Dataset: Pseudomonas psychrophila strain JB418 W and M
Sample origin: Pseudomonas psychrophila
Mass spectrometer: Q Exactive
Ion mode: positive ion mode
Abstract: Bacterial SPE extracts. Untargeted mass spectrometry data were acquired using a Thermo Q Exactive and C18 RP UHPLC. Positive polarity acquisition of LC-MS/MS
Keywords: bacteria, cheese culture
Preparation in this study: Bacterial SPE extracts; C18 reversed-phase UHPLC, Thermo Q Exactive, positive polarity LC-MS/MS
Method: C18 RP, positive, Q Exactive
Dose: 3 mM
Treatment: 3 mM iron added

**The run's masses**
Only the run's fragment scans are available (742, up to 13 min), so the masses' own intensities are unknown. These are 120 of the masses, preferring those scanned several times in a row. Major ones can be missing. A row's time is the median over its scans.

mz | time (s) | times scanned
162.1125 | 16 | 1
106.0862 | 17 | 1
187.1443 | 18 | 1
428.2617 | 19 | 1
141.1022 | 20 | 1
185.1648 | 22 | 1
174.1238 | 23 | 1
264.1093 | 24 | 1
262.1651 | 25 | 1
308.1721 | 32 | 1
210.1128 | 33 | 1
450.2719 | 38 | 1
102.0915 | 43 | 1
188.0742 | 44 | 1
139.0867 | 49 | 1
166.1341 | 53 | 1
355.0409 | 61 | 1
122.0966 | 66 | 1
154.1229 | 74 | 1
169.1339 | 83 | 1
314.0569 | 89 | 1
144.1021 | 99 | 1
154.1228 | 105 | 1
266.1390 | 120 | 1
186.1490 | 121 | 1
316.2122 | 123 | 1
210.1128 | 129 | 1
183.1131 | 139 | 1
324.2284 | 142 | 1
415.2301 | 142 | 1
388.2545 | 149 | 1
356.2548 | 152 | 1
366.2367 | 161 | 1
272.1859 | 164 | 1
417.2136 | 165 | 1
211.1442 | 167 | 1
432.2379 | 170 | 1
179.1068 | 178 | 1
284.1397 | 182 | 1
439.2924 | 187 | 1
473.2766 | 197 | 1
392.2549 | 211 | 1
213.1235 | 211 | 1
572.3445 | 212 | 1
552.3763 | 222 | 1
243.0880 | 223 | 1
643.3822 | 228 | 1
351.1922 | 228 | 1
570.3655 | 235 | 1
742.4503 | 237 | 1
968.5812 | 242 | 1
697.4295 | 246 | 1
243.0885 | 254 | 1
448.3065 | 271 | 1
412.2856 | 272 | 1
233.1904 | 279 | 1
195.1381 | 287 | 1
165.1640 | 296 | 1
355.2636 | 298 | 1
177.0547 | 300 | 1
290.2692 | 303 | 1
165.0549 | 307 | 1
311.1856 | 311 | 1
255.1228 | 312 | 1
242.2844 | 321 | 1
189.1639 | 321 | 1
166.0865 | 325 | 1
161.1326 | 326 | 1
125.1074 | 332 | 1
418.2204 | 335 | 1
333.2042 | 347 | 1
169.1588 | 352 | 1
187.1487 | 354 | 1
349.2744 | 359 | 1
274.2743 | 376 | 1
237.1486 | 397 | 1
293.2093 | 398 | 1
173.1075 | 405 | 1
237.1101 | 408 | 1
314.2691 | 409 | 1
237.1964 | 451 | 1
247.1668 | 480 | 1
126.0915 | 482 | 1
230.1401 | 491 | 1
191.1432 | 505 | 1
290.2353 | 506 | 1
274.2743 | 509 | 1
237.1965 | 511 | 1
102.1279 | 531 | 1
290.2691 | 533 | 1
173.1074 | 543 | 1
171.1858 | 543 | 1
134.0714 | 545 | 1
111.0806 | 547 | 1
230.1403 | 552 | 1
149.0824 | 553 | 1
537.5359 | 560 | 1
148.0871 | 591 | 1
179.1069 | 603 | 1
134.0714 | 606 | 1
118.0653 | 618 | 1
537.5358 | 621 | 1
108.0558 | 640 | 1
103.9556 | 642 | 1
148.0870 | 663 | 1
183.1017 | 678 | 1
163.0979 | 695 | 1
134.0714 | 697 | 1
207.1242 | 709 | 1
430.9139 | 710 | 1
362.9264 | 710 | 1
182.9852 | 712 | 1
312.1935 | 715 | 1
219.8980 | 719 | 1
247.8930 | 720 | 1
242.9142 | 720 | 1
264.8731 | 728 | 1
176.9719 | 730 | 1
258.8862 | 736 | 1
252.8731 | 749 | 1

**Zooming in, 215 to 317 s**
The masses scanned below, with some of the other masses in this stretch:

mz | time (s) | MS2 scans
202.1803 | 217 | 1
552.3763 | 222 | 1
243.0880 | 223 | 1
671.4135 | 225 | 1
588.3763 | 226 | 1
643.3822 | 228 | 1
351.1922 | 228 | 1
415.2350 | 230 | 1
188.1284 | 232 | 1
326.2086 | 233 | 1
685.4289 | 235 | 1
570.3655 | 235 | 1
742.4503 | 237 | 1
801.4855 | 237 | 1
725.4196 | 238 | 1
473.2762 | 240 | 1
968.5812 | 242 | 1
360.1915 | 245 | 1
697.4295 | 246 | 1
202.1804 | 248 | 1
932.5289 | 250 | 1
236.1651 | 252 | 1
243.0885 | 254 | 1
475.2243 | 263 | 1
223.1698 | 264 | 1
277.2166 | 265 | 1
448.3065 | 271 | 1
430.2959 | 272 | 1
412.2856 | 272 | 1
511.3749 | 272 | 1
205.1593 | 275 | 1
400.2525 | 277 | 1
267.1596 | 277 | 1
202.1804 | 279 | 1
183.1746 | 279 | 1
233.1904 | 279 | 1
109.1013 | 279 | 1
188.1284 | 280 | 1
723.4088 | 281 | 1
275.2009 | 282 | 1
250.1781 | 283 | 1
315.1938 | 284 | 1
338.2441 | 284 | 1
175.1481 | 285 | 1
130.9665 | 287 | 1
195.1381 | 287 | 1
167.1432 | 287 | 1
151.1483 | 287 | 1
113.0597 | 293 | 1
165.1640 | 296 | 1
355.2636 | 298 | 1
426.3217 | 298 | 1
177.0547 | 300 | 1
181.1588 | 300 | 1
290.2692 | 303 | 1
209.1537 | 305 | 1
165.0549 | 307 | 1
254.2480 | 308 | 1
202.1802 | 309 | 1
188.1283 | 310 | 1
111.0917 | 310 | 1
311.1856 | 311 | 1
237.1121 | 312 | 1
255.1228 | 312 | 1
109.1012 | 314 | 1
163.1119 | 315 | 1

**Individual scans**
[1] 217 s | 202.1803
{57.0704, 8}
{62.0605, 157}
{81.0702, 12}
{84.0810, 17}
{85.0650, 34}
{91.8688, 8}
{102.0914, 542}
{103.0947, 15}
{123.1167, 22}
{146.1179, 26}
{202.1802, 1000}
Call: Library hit: 4-Hydroxy-1-(2-hydroxyethyl)-2,2,6,6-tetramethylpiperidine; C11H23NO2; [M+H]+; CC1(C)CC(O)CC(C)(C)N1CCO.
Peaks:
- 62.0605 C2H8NO+ (C9H16O lost)
- 81.0702 C6H9+
- 84.0810 C5H10N+ tetrahydropyridinium (piperidine type)
- 85.0650 C5H9O+ (C6H15NO lost)
- 102.0914 C5H12NO+ (C6H12O lost)
- 123.1167 C9H15+
- 146.1179 C7H16NO2+ (C4H8 lost)
- 202.1802 C11H24NO2+ precursor

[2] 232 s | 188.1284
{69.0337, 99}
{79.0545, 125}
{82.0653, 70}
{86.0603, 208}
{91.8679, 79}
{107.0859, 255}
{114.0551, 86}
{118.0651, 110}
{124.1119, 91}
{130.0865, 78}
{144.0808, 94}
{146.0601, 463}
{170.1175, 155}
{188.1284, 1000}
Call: Composition C9H18NO3+; not identified further. Confidence 0.97.
Peaks:
- 69.0337 C4H5O+ (C5H13NO2 lost)
- 79.0545 C6H7+
- 82.0653 C5H8N+ (C4H10O3 lost)
- 86.0603 C4H8NO+ (C5H10O2 lost)
- 107.0859 C8H11+
- 114.0551 C5H8NO2+ (C4H10O lost)
- 118.0651 C8H8N+
- 124.1119 C8H14N+ (CH2O2 + H2O lost)
- 130.0865 C6H12NO2+ (C3H6O lost)
- 170.1175 C9H16NO2+ (H2O lost)
- 188.1284 C9H18NO3+ precursor

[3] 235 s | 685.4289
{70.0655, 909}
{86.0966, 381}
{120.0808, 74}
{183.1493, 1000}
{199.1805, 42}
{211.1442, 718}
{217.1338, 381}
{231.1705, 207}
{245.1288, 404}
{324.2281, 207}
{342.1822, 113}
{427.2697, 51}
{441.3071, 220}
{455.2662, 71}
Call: C36H57N6O7+; most likely C36H56N6O7 as [M+H]+. No structure assigned. Confidence 1.00. Likely class: Polypeptides.
Peaks:
- 70.0655 C4H8N+
- 86.0966 C5H12N+
- 120.0808 C8H10N+
- 183.1493 C10H19N2O+
- 199.1805 C11H23N2O+
- 211.1442 C11H19N2O2+
- 217.1338 C13H17N2O+
- 231.1705 C11H23N2O3+
- 245.1288 C14H17N2O2+
- 324.2281 C17H30N3O3+
- 342.1822 C19H24N3O3+
- 441.3071 C22H41N4O5+
- 455.2662 C25H35N4O4+

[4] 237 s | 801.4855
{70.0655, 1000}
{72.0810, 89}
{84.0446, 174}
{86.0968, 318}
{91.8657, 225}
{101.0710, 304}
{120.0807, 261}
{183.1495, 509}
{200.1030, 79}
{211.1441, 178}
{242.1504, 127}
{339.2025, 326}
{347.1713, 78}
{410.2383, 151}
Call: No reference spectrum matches. Formula: undetermined. Small ions: 120.0807 C8H10N+, 101.0710 C4H9N2O+, 86.0968 C5H12N+, 84.0446 C4H6NO+, 72.0810 C4H10N+, 70.0655 C4H8N+. Commonly read as 120.0807 (phenylalanine immonium), 86.0968 (leucine or isoleucine immonium), 84.0446 (glutamate or glutamine fragment), though other structures fit.

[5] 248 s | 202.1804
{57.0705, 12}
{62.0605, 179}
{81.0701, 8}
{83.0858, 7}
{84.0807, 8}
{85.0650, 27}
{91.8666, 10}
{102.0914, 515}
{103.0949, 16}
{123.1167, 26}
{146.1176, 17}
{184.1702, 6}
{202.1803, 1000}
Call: Neutral formula C11H23NO2 ([M+H]+); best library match 4-Hydroxy-1-(2-hydroxyethyl)-2,2,6,6-tetramethylpiperidine, SMILES C(CO)N1C(C)(C)CC(O)CC1(C)C.
Peaks:
- 62.0605 C2H8NO+ (C9H16O lost)
- 81.0701 C6H9+
- 83.0858 C6H11+ (C5H13NO2 lost)
- 84.0807 C5H10N+ tetrahydropyridinium (piperidine type)
- 85.0650 C5H9O+ (C6H15NO lost)
- 102.0914 C5H12NO+ (C6H12O lost)
- 123.1167 C9H15+
- 146.1176 C7H16NO2+ (C4H8 lost)
- 202.1803 C11H24NO2+ precursor

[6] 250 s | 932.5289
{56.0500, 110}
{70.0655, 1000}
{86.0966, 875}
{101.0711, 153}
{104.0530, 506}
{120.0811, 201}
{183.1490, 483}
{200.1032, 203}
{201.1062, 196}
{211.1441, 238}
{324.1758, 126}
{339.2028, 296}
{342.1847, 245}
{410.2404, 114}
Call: C45H74N9O10S+; most likely C45H73N9O10S as [M+H]+. No structure assigned. Confidence 0.92. Likely class: Polypeptides.
Peaks:
- 56.0500 C3H6N+
- 70.0655 C4H8N+
- 86.0966 C5H12N+
- 101.0711 C4H9N2O+
- 104.0530 C4H10NS+
- 120.0811 C8H10N+
- 183.1490 C10H19N2O+

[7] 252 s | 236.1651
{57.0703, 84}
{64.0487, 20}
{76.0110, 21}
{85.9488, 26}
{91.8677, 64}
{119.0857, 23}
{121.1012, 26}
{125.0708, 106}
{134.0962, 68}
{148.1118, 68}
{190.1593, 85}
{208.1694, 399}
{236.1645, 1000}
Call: C14H22NO2+; most likely C14H21NO2 as [M+H]+. No structure assigned. Confidence 0.94. Likely class: Pyridines and derivatives.
Peaks:
- 57.0703 C4H9+ (C10H13NO2 lost)
- 119.0857 C9H11+ (C5H11NO2 lost)
- 121.1012 C9H13+ (C5H9NO2 lost)
- 134.0962 C9H12N+ (C5H10O2 lost)
- 148.1118 C10H14N+ (C4H8O2 lost)
- 190.1593 C13H20N+ (CH2O2 lost)
- 208.1694 C13H22NO+ (CO lost)
- 236.1645 C14H22NO2+ precursor

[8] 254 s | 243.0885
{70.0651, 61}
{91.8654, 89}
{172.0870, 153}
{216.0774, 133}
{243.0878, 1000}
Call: [M+H]+ of C12H10N4O2, probably lumichrome, Cc1cc2nc3[nH]c(=O)[nH]c(=O)c3nc2cc1C. Confidence 0.72.
Candidates for C12H10N4O2 [M+H]+, with the chance of each:
- lumichrome, Cc1cc2nc3[nH]c(=O)[nH]c(=O)c3nc2cc1C (0.72)
- not listed (0.28)
Peaks:
- 172.0870 C10H10N3+ (C2HNO2 lost)
- 216.0774 C11H10N3O2+ (HCN lost)
- 243.0878 C12H11N4O2+ precursor

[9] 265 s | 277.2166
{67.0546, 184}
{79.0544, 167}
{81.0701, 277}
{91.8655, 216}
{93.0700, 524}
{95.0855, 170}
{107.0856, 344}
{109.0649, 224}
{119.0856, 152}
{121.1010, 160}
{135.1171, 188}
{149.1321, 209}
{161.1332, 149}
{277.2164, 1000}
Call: Composition C18H29O2+; not identified further. Confidence 1.00.
Peaks:
- 67.0546 C5H7+
- 79.0544 C6H7+ (C12H22O2 lost)
- 81.0701 C6H9+ (C12H20O2 lost)
- 93.0700 C7H9+ (C11H20O2 lost)
- 95.0855 C7H11+ (C11H18O2 lost)
- 107.0856 C8H11+ (C10H18O2 lost)
- 109.0649 C7H9O+ (C11H20O lost)
- 119.0856 C9H11+ (C9H18O2 lost)
- 121.1010 C9H13+ (C9H16O2 lost)
- 135.1171 C10H15+ (C8H14O2 lost)
- 149.1321 C11H17+ (C7H12O2 lost)
- 161.1332 C12H17+ (C6H12O2 lost)
- 277.2164 C18H29O2+ precursor

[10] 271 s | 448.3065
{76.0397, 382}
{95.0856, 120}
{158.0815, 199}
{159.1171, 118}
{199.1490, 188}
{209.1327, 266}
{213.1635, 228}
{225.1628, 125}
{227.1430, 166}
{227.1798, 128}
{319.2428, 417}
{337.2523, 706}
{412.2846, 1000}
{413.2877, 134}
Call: glycocholic acid, C26H43NO6, [M+H-H2O]+, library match (level 2). SMILES C(C)(CCC(=O)NCC(=O)O)C1CCC2C3C(O)CC4CC(O)CCC4(C)C3CC(O)C12C Stereochemistry is not determined. Belongs to Lipids and lipid-like molecules > Steroids and steroid derivatives.
Peaks:
- 76.0397 C2H6NO2+
- 95.0856 C7H11+
- 158.0815 C7H12NO3+
- 159.1171 C12H15+
- 199.1490 C15H19+
- 209.1327 C16H17+
- 213.1635 C16H21+
- 227.1430 C16H19O+
- 227.1798 C17H23+
- 319.2428 C24H31+
- 337.2523 C24H33O+
- 412.2846 C26H38NO3+ (2 H2O lost)

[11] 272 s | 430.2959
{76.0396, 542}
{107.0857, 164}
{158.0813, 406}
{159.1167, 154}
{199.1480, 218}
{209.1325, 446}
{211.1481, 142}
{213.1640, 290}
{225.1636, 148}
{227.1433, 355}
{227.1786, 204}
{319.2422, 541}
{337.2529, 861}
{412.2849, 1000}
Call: Comes out with scan 10, and the two masses fit one molecule, C26H43NO6, as [M+H-H2O]+ there and [M+H-2H2O]+ here. That would make the ion C26H40NO4+.
Peaks:
- 76.0396 C2H6NO2+
- 107.0857 C8H11+
- 158.0813 C7H12NO3+
- 159.1167 C12H15+
- 199.1480 C15H19+
- 209.1325 C16H17+
- 211.1481 C16H19+
- 213.1640 C16H21+
- 225.1636 C17H21+
- 227.1433 C16H19O+
- 319.2422 C24H31+
- 337.2529 C24H33O+ (C2H7NO3 lost)
- 412.2849 C26H38NO3+ (H2O lost)

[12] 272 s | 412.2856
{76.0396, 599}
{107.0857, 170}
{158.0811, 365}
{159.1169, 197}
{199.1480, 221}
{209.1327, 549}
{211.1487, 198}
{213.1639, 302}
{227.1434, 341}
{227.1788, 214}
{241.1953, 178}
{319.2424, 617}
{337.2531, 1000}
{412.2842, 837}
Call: C26H38NO3+; most likely C26H41NO5 as [M+H-2H2O]+. No structure assigned. Confidence 0.90. Likely class: Steroids and steroid derivatives.
Peaks:
- 76.0396 C2H6NO2+
- 107.0857 C8H11+
- 158.0811 C7H12NO3+
- 159.1169 C12H15+
- 199.1480 C15H19+
- 209.1327 C16H17+
- 211.1487 C16H19+
- 213.1639 C16H21+ (C10H17NO3 lost)
- 227.1434 C16H19O+ (C10H19NO2 lost)
- 227.1788 C17H23+ (C9H15NO3 lost)
- 241.1953 C18H25+ (C8H13NO3 lost)
- 319.2424 C24H31+ (C2H7NO3 lost)
- 337.2531 C24H33O+ (C2H5NO2 lost)
- 412.2842 C26H38NO3+ precursor

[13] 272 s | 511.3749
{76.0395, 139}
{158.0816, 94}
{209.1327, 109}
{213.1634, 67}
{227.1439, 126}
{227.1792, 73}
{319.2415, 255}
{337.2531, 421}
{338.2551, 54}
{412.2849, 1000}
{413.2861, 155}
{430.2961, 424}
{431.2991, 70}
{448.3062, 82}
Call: C28H51N2O6+; most likely C28H47NO6 as [M+NH4]+. No structure assigned. Confidence 0.82. Likely class: Steroids and steroid derivatives.
Peaks:
- 76.0395 C2H6NO2+
- 158.0816 C7H12NO3+
- 209.1327 C16H17+
- 213.1634 C16H21+
- 227.1439 C16H19O+
- 227.1792 C17H23+
- 412.2849 C26H38NO3+
- 430.2961 C26H40NO4+
- 448.3062 C26H42NO5+

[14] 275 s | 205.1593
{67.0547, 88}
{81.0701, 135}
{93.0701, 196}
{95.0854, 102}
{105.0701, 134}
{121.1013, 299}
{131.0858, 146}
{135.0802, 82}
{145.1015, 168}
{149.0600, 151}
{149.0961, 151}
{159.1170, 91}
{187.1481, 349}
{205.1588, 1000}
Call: Composition C14H21O+; not identified further. Confidence 1.00.
Peaks:
- 67.0547 C5H7+ (C9H14O lost)
- 81.0701 C6H9+ (C8H12O lost)
- 93.0701 C7H9+ (C7H12O lost)
- 95.0854 C7H11+ (C7H10O lost)
- 105.0701 C8H9+ (C6H12O lost)
- 121.1013 C9H13+ (C5H8O lost)
- 131.0858 C10H11+ (C4H10O lost)
- 135.0802 C9H11O+ (C5H10 lost)
- 145.1015 C11H13+ (C3H8O lost)
- 149.0961 C10H13O+ (C4H8 lost)
- 159.1170 C12H15+ (C2H6O lost)
- 187.1481 C14H19+ (H2O lost)
- 205.1588 C14H21O+ precursor

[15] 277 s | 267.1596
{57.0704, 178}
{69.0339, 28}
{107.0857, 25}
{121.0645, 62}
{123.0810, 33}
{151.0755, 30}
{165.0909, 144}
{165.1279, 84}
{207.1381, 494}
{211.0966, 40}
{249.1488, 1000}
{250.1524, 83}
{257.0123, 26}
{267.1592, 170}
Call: Composition C15H23O4+; not identified further. Confidence 0.99.
Peaks:
- 57.0704 C4H9+
- 121.0645 C8H9O+ (C7H14O3 lost)
- 165.0909 C10H13O2+ (C5H10O2 lost)
- 165.1279 C11H17O+ (C4H6O3 lost)
- 207.1381 C13H19O2+ (C2H4O2 lost)
- 211.0966 C11H15O4+ (C4H8 lost)
- 249.1488 C15H21O3+ (H2O lost)
- 267.1592 C15H23O4+ precursor

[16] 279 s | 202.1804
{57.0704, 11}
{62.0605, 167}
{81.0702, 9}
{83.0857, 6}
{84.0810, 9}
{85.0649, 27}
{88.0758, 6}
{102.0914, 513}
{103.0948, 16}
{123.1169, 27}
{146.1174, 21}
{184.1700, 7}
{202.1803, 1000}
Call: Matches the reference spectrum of 4-Hydroxy-1-(2-hydroxyethyl)-2,2,6,6-tetramethylpiperidine. Formula C11H23NO2, ion [M+H]+, structure CC1(C)CC(O)CC(C)(C)N1CCO.
Peaks:
- 62.0605 C2H8NO+ (C9H16O lost)
- 81.0702 C6H9+
- 83.0857 C6H11+ (C5H13NO2 lost)
- 84.0810 C5H10N+ tetrahydropyridinium (piperidine type)
- 85.0649 C5H9O+ (C6H15NO lost)
- 88.0758 C4H10NO+ (C7H14O lost)
- 102.0914 C5H12NO+ (C6H12O lost)
- 123.1169 C9H15+
- 146.1174 C7H16NO2+ (C4H8 lost)
- 202.1803 C11H24NO2+ precursor

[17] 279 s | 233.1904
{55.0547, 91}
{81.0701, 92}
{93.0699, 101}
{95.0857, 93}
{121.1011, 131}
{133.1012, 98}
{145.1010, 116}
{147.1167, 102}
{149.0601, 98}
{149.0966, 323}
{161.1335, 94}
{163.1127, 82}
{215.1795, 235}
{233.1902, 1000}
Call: Composition C16H25O+; not identified further. Confidence 1.00.
Peaks:
- 55.0547 C4H7+ (C12H18O lost)
- 81.0701 C6H9+ (C10H16O lost)
- 93.0699 C7H9+ (C9H16O lost)
- 95.0857 C7H11+ (C9H14O lost)
- 121.1011 C9H13+ (C7H12O lost)
- 133.1012 C10H13+ (C6H12O lost)
- 145.1010 C11H13+ (C5H12O lost)
- 147.1167 C11H15+ (C5H10O lost)
- 149.0966 C10H13O+ (C6H12 lost)
- 161.1335 C12H17+ (C4H8O lost)
- 163.1127 C11H15O+ (C5H10 lost)
- 215.1795 C16H23+ (H2O lost)
- 233.1902 C16H25O+ precursor

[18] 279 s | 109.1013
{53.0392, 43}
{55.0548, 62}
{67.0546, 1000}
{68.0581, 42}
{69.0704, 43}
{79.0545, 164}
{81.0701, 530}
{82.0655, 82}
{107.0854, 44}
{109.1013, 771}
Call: Composition C8H13+; not identified further. Confidence 1.00.
Peaks:
- 53.0392 C4H5+ (C4H8 lost)
- 55.0548 C4H7+ (C4H6 lost)
- 67.0546 C5H7+ (C3H6 lost)
- 69.0704 C5H9+ (C3H4 lost)
- 79.0545 C6H7+ (C2H6 lost)
- 81.0701 C6H9+ (C2H4 lost)
- 109.1013 C8H13+ precursor

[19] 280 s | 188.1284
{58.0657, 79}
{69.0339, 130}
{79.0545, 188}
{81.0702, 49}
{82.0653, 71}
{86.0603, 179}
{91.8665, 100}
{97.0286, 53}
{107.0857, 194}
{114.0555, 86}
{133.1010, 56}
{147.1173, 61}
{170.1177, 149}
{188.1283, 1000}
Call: Composition C9H18NO3+; not identified further. Confidence 0.99.
Peaks:
- 58.0657 C3H8N+ (C6H10O3 lost)
- 69.0339 C4H5O+ (C5H13NO2 lost)
- 79.0545 C6H7+
- 81.0702 C6H9+ (C3H9NO3 lost)
- 82.0653 C5H8N+ (C4H10O3 lost)
- 86.0603 C4H8NO+ (C5H10O2 lost)
- 97.0286 C5H5O2+
- 107.0857 C8H11+
- 114.0555 C5H8NO2+ (C4H10O lost)
- 170.1177 C9H16NO2+ (H2O lost)
- 188.1283 C9H18NO3+ precursor

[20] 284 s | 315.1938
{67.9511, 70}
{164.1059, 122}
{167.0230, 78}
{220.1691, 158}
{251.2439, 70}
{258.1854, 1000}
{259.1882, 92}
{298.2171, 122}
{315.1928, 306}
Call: Composition C18H28NaO3+; not identified further. This ion alone may not settle the call. Much of the strong signal is not assigned to this ion.

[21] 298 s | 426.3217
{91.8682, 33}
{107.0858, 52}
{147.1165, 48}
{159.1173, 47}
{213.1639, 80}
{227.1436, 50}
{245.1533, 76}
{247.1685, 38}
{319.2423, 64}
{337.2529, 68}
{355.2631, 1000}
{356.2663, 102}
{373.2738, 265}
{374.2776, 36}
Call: Level 3: C24H40O5 | [M+NH4]+ | cholic acid or isomer | C1CC(O)CC2CC(O)C3C(CC(O)C4(C)C(C(C)CCC(=O)O)CCC34)C12C. Class: Lipids and lipid-like molecules / Steroids and steroid derivatives.
Peaks:
- 107.0858 C8H11+
- 147.1165 C11H15+
- 159.1173 C12H15+
- 213.1639 C16H21+
- 227.1436 C16H19O+
- 337.2529 C24H33O+
- 355.2631 C24H35O2+
- 373.2738 C24H37O3+ (2 H2O + NH3 lost)

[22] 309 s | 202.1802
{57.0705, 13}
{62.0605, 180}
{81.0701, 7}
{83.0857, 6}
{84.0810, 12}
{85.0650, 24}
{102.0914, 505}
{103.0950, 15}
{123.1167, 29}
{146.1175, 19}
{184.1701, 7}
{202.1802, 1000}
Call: 4-Hydroxy-1-(2-hydroxyethyl)-2,2,6,6-tetramethylpiperidine, C11H23NO2, [M+H]+, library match (level 2). SMILES CC1(C)CC(O)CC(C)(C)N1CCO.
Peaks:
- 62.0605 C2H8NO+ (C9H16O lost)
- 81.0701 C6H9+
- 83.0857 C6H11+ (C5H13NO2 lost)
- 84.0810 C5H10N+ tetrahydropyridinium (piperidine type)
- 85.0650 C5H9O+ (C6H15NO lost)
- 102.0914 C5H12NO+ (C6H12O lost)
- 123.1167 C9H15+
- 146.1175 C7H16NO2+ (C4H8 lost)
- 202.1802 C11H24NO2+ precursor

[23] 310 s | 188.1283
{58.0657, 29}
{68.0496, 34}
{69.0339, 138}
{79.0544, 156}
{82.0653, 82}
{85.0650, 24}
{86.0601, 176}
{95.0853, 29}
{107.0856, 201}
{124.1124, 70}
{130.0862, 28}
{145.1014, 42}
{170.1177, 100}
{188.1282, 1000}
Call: Composition C9H18NO3+; not identified further. Confidence 0.99.
Peaks:
- 58.0657 C3H8N+ (C6H10O3 lost)
- 68.0496 C4H6N+ (C5H12O3 lost)
- 69.0339 C4H5O+ (C5H13NO2 lost)
- 79.0544 C6H7+
- 82.0653 C5H8N+ (C4H10O3 lost)
- 85.0650 C5H9O+ (C4H9NO2 lost)
- 86.0601 C4H8NO+ (C5H10O2 lost)
- 95.0853 C7H11+ (C2H7NO3 lost)
- 107.0856 C8H11+
- 124.1124 C8H14N+ (CH2O2 + H2O lost)
- 130.0862 C6H12NO2+ (C3H6O lost)
- 170.1177 C9H16NO2+ (H2O lost)
- 188.1282 C9H18NO3+ precursor

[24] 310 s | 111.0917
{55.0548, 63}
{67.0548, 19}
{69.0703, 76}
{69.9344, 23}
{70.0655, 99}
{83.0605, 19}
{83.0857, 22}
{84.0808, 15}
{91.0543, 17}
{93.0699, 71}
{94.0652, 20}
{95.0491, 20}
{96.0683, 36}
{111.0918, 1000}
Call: Composition C6H11N2+; not identified further. Confidence 1.00.
Peaks:
- 55.0548 C4H7+ (C2H4N2 lost)
- 67.0548 C5H7+ (CH4N2 lost)
- 69.0703 C5H9+ (CH2N2 lost)
- 70.0655 C4H8N+ (C2H3N lost)
- 83.0605 C4H7N2+ (C2H4 lost)
- 84.0808 C5H10N+ (HCN lost)
- 94.0652 C6H8N+ (NH3 lost)
- 111.0918 C6H11N2+ precursor

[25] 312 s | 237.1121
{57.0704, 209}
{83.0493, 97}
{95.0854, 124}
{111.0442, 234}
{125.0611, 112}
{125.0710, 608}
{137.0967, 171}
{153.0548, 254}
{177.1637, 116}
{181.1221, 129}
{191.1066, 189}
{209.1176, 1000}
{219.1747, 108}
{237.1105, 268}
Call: Composition C13H17O4+; not identified further. Confidence 0.99.
Candidates for C13H16O4 [M+H]+, with the chance of each:
- CC1(C)CC(=O)C2=C(C1)OC1OC(=O)CC21C (0.11)
- CC1(C)CC(=O)C2=C(C1)OC1(CCC(=O)O1)C2 (0.06)
- not listed (0.83)
Peaks:
- 57.0704 C4H9+ (C9H8O4 lost)
- 83.0493 C5H7O+ (C8H10O3 lost)
- 95.0854 C7H11+ (C6H6O4 lost)
- 111.0442 C6H7O2+ (C7H10O2 lost)
- 137.0967 C9H13O+ (C4H4O3 lost)
- 153.0548 C8H9O3+ (C5H8O lost)
- 181.1221 C11H17O2+ (C2O2 lost)
- 191.1066 C12H15O2+ (CH2O2 lost)
- 209.1176 C12H17O3+ (CO lost)
- 237.1105 C13H17O4+ precursor

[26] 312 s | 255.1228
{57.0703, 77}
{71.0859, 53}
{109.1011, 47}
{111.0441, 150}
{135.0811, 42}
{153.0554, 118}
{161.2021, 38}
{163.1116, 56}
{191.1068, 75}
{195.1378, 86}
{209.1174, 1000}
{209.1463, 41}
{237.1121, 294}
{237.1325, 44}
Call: Composition C13H19O5+; not identified further. Confidence 1.00.
Peaks:
- 57.0703 C4H9+ (C9H10O5 lost)
- 71.0859 C5H11+ (C8H8O5 lost)
- 109.1011 C8H13+ (C5H6O5 lost)
- 111.0441 C6H7O2+ (C7H12O3 lost)
- 135.0811 C9H11O+ (C4H8O4 lost)
- 153.0554 C8H9O3+ (C5H10O2 lost)
- 163.1116 C11H15O+ (C2H4O4 lost)
- 191.1068 C12H15O2+ (CH2O2 + H2O lost)
- 209.1174 C12H17O3+ (CH2O2 lost)
- 237.1121 C13H17O4+ (H2O lost)

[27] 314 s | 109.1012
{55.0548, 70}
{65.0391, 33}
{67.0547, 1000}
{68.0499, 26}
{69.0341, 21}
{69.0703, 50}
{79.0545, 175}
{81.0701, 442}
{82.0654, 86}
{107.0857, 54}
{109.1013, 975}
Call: Composition C8H13+; not identified further. Confidence 1.00.
Peaks:
- 55.0548 C4H7+ (C4H6 lost)
- 67.0547 C5H7+ (C3H6 lost)
- 69.0703 C5H9+ (C3H4 lost)
- 79.0545 C6H7+ (C2H6 lost)
- 81.0701 C6H9+ (C2H4 lost)
- 109.1013 C8H13+ precursor

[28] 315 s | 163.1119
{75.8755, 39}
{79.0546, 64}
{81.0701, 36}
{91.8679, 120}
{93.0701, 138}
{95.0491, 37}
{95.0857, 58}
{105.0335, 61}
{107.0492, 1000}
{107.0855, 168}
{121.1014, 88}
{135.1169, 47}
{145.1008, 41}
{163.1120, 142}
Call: Composition C11H15O+; not identified further. Confidence 1.00.
Peaks:
- 79.0546 C6H7+ (C5H8O lost)
- 93.0701 C7H9+ (C4H6O lost)
- 95.0857 C7H11+ (C4H4O lost)
- 105.0335 C7H5O+ (C4H10 lost)
- 107.0492 C7H7O+ (C4H8 lost)
- 107.0855 C8H11+ (C3H4O lost)
- 121.1014 C9H13+ (C2H2O lost)
- 135.1169 C10H15+ (CO lost)
- 145.1008 C11H13+ (H2O lost)
- 163.1120 C11H15O+ precursor

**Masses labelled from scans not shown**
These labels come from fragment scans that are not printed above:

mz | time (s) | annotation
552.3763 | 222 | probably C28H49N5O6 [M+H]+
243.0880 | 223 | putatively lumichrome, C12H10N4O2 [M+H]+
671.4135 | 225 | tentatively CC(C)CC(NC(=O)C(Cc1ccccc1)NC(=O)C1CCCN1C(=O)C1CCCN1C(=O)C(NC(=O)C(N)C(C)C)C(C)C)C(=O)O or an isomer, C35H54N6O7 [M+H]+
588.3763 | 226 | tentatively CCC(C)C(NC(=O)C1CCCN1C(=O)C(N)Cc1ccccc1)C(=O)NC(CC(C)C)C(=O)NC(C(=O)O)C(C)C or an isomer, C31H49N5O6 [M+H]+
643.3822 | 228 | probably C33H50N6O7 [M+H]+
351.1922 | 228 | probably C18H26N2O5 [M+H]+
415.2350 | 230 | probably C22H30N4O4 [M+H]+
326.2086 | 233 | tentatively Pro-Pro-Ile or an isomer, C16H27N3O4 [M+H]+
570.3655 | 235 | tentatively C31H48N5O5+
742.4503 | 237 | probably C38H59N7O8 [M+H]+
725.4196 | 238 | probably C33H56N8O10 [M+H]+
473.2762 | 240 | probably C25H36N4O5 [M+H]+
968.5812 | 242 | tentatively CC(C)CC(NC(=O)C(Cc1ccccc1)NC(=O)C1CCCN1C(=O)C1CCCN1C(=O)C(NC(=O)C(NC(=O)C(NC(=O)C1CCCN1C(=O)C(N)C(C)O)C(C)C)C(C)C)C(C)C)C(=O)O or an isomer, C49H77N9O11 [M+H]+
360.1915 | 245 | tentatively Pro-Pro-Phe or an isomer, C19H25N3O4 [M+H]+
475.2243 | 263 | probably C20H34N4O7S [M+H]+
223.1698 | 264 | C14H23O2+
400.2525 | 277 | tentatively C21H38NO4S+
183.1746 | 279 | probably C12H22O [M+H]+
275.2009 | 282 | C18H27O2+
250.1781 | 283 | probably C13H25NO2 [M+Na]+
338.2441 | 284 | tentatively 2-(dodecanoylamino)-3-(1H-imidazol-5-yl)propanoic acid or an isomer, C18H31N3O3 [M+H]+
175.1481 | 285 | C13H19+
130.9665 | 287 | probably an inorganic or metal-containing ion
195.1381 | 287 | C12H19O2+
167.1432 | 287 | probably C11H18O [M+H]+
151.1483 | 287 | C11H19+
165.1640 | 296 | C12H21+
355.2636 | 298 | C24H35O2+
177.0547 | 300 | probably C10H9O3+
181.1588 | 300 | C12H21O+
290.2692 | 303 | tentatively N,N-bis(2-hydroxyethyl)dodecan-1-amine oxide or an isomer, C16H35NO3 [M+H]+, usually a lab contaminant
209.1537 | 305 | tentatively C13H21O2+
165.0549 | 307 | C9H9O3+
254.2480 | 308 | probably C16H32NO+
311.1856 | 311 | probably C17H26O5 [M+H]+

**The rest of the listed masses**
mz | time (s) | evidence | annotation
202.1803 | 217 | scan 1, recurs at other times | putatively 4-Hydroxy-1-(2-hydroxyethyl)-2,2,6,6-tetramethylpiperidine, C11H23NO2 [M+H]+, usually a lab contaminant (perhaps background, or a peak's tail)
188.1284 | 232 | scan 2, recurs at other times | C9H18NO3+ (perhaps background, or a peak's tail)
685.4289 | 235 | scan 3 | probably C36H56N6O7 [M+H]+
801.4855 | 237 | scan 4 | unknown
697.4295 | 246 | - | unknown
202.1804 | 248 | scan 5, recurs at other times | putatively 4-Hydroxy-1-(2-hydroxyethyl)-2,2,6,6-tetramethylpiperidine, C11H23NO2 [M+H]+, usually a lab contaminant (perhaps background, or a peak's tail)
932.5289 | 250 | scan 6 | probably C45H73N9O10S [M+H]+
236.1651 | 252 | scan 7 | probably C14H21NO2 [M+H]+
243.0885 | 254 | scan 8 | likely lumichrome, C12H10N4O2 [M+H]+
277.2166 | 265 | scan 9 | C18H29O2+
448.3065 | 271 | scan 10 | putatively glycocholic acid, C26H43NO6 [M+H-H2O]+
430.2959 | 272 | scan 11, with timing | probably [M+H-2H2O]+ of the molecule that gives 448.3065 (putatively glycocholic acid)
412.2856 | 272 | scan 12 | probably C26H41NO5 [M+H-2H2O]+
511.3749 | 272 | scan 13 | probably C28H47NO6 [M+NH4]+
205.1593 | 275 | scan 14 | C14H21O+
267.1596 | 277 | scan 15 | C15H23O4+
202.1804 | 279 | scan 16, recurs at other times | putatively 4-Hydroxy-1-(2-hydroxyethyl)-2,2,6,6-tetramethylpiperidine, C11H23NO2 [M+H]+, usually a lab contaminant (perhaps background, or a peak's tail)
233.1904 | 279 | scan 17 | C16H25O+
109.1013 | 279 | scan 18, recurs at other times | C8H13+ (perhaps background, or a peak's tail)
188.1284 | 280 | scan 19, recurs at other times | C9H18NO3+ (perhaps background, or a peak's tail)
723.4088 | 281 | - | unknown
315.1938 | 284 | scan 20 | probably C18H28NaO3+ (the spectrum may be mixed)
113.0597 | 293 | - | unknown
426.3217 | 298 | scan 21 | tentatively cholic acid or an isomer, C24H40O5 [M+NH4]+
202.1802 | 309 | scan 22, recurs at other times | putatively 4-Hydroxy-1-(2-hydroxyethyl)-2,2,6,6-tetramethylpiperidine, C11H23NO2 [M+H]+, usually a lab contaminant (perhaps background, or a peak's tail)
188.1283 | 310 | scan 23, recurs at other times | C9H18NO3+ (perhaps background, or a peak's tail)
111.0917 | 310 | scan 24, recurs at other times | C6H11N2+ (perhaps background, or a peak's tail)
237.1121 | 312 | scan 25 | C13H17O4+
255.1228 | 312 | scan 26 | C13H19O5+
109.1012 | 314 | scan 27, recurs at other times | C8H13+ (perhaps background, or a peak's tail)
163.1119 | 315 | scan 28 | C11H15O+

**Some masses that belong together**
- At 271 s, 2 masses probably come from one molecule, putatively glycocholic acid (C26H43NO6): 448.3065 [M+H-H2O]+ and 430.2959 [M+H-2H2O]+.